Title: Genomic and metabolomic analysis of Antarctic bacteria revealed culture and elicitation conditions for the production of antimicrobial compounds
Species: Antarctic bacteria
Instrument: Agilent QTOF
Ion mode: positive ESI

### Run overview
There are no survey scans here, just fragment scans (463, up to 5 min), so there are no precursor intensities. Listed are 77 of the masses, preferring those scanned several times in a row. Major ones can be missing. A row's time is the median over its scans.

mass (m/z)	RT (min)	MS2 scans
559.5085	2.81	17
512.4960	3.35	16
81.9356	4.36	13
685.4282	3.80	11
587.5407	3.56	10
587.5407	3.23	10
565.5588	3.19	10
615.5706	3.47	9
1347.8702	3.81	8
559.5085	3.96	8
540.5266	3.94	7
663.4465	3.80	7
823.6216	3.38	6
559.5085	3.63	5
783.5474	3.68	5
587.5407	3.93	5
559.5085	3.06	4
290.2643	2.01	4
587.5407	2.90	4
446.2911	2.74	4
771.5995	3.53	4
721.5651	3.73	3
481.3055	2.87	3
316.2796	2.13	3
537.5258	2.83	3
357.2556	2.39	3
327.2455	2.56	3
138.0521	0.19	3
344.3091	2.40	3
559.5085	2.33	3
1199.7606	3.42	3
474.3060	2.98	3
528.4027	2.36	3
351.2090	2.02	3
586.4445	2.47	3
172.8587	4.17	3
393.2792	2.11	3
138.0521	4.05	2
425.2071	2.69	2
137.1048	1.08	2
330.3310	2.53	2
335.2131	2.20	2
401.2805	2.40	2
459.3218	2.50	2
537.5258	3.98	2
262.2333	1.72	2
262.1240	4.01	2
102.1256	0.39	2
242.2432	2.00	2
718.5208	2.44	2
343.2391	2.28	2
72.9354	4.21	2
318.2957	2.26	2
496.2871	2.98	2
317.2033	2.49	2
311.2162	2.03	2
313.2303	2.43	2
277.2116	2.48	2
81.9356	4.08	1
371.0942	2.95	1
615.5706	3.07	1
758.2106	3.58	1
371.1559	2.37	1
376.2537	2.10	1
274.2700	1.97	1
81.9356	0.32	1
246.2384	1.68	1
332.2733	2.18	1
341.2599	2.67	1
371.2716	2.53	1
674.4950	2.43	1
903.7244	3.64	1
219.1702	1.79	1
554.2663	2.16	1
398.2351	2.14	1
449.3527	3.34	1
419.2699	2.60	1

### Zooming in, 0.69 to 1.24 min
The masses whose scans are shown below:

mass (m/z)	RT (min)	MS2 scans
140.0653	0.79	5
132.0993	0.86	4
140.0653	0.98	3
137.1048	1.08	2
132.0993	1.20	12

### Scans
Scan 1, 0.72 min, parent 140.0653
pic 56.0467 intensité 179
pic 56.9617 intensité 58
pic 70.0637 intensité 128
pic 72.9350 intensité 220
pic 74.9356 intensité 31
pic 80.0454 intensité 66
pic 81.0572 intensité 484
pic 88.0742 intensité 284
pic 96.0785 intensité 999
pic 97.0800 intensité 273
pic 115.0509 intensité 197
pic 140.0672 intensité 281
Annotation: Ion formula probably C5H11NNaO2+.
Annotated peaks:
140.0672 = precursor
96.0785 = C4H11NNa+
88.0742 = C4H10NO+
80.0454 = C3H7NNa+
70.0637 = C4H8N+

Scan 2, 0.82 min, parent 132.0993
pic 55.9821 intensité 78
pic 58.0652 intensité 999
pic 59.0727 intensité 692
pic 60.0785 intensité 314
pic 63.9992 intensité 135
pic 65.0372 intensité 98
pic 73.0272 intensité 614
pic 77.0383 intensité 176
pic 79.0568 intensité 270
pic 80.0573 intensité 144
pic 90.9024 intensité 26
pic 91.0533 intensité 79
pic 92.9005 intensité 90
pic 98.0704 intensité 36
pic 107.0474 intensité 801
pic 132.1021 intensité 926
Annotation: Mass differences fit C3H9N to 73.0272. Fragments with one fitting formula: 73.0272 C3H5O2+, 58.0652 C3H8N+. No confident formula. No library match.

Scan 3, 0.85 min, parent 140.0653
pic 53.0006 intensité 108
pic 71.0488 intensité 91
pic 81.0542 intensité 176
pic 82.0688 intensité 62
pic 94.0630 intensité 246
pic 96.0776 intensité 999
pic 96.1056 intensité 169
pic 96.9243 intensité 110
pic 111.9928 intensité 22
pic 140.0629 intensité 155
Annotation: Ion formula probably C5H11NNaO2+.
Structure candidates for C5H11NO2 [M+Na]+, most likely first:
Isovaline, CCC(C)(N)C(=O)O, p=0.13
none of these, p=0.87
Annotated peaks:
96.0776 = C4H11NNa+
94.0630 = C4H9NNa+
71.0488 = C4H7O+

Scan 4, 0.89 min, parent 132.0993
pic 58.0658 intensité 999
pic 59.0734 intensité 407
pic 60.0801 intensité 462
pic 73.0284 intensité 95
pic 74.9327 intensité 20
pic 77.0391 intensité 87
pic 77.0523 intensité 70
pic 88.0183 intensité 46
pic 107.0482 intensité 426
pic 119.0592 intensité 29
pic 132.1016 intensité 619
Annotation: Fragments with one fitting formula: 60.0801 C3H10N+, 58.0658 C3H8N+. No confident formula. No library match.

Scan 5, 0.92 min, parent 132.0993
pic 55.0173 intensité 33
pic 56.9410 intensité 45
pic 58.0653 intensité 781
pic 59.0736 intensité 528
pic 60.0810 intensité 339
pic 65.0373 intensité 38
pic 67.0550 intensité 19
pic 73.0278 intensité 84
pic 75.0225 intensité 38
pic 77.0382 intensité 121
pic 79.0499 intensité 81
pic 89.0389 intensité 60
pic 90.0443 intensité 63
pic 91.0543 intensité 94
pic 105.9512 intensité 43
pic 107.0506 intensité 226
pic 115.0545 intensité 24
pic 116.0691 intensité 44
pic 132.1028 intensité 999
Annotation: Fragments with one fitting formula: 116.0691 C5H10NO2+, 60.0810 C3H10N+, 58.0653 C3H8N+. No confident formula. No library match.

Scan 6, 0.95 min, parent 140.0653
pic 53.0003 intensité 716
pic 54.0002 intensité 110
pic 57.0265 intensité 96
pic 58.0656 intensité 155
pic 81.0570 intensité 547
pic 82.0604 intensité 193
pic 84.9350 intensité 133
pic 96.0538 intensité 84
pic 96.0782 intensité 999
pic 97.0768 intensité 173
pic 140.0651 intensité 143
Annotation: No confident formula. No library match.

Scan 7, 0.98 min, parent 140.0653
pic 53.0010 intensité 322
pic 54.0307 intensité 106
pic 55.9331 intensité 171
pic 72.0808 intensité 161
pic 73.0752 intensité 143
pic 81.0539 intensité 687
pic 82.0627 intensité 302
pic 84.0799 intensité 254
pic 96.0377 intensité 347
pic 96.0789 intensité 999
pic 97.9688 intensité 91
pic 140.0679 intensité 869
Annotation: Ion formula probably C5H11NNaO2+.
Structure candidates for C5H11NO2 [M+Na]+, most likely first:
Isovaline, CCC(C)(N)C(=O)O, p=0.13
none of these, p=0.87
Annotated peaks:
140.0679 = precursor
96.0789 = C4H11NNa+
82.0627 = C3H9NNa+
72.0808 = C4H10N+
54.0307 = CH5NNa+

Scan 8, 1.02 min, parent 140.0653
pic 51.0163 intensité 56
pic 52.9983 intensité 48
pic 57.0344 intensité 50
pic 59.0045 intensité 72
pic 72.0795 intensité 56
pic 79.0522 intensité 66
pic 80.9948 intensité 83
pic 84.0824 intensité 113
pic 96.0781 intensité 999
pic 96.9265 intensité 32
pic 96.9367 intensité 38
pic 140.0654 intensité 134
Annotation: Ion formula probably C5H11NNaO2+.
Structure candidates for C5H11NO2 [M+Na]+, most likely first:
VALINE, CC(C)C(N)C(=O)O, p=0.13
Isovaline, CCC(C)(N)C(=O)O, p=0.03
none of these, p=0.84
Annotated peaks:
96.0781 = C4H11NNa+
80.9948 = C2H2NaO2+
72.0795 = C4H10N+
57.0344 = C3H5O+
52.9983 = CH2NaO+

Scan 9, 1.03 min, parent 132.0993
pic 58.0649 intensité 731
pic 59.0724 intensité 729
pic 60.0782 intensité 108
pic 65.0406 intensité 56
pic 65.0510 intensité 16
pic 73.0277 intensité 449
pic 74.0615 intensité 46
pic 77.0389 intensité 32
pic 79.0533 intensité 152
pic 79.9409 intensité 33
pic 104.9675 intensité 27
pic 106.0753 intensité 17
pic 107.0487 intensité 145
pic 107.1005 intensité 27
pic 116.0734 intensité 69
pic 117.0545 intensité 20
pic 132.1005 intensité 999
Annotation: Fragments with one fitting formula: 73.0277 C3H5O2+, 58.0649 C3H8N+. No confident formula. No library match.

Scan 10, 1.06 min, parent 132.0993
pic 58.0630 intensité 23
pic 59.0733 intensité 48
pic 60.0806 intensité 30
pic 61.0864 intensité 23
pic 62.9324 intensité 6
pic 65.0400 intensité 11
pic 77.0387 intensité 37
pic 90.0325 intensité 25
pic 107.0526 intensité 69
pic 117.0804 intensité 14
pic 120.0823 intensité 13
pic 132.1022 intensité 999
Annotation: Fragments with one fitting formula: 60.0806 C3H10N+. No confident formula. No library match.

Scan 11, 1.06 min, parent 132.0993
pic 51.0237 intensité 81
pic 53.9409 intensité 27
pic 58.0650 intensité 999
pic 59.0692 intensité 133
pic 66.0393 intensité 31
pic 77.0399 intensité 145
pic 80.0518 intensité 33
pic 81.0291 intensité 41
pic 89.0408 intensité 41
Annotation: Fragments with one fitting formula: 58.0650 C3H8N+. No confident formula. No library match.

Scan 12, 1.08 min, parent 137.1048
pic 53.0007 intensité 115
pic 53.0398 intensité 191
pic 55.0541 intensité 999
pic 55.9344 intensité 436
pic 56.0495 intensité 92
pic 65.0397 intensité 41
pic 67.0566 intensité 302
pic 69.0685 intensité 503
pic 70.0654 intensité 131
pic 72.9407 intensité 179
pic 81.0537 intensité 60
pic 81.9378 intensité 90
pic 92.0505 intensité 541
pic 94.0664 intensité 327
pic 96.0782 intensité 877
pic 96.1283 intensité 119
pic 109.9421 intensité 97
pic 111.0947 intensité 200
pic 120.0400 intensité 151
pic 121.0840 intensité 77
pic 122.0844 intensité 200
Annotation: Fragments with one fitting formula: 70.0654 C4H8N+, 69.0685 C5H9+, 56.0495 C3H6N+, 55.0541 C4H7+. No confident formula. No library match.

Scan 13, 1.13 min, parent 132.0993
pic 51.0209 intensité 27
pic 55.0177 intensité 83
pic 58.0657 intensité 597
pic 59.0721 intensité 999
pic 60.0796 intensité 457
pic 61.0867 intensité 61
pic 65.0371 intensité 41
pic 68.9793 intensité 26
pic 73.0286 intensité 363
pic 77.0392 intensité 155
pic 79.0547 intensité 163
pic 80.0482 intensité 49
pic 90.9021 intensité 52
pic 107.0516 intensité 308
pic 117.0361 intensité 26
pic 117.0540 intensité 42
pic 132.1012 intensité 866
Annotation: Fragments with one fitting formula: 60.0796 C3H10N+, 58.0657 C3H8N+. No confident formula. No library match.

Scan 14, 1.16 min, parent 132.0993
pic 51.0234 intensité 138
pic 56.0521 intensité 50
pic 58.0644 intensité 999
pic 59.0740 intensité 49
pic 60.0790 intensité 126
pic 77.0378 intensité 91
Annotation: Ion C6H14NO2+, likely [M+H]+ of C6H13NO2; structure open.
Structure candidates for C6H13NO2 [M+H]+, most likely first:
Alanine betaine, CC(C(=O)[O-])[N+](C)(C)C, p=0.10
none of these, p=0.90
Annotated peaks:
60.0790 = C3H10N+
58.0644 = C3H8N+
51.0234 = C4H3+

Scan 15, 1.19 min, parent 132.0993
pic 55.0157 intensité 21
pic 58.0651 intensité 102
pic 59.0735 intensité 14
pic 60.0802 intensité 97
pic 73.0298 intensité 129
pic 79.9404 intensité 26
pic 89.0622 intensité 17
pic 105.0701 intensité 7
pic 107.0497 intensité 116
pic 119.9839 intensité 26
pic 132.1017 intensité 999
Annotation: Ion C6H14NO2+, likely [M+H]+ of C6H13NO2; structure open.
Annotated peaks:
132.1017 = precursor
73.0298 = C3H5O2+
60.0802 = C3H10N+
58.0651 = C3H8N+

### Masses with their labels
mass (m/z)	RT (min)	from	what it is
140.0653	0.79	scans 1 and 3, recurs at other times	tentatively C5H11NNaO2+ (perhaps background, or a peak's tail)
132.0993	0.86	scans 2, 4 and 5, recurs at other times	not assigned (perhaps background, or a peak's tail)
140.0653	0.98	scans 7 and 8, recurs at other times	tentatively C5H11NNaO2+ (perhaps background, or a peak's tail)
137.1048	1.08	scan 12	not assigned
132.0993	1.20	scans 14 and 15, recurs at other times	probably C6H13NO2 [M+H]+ (perhaps background, or a peak's tail)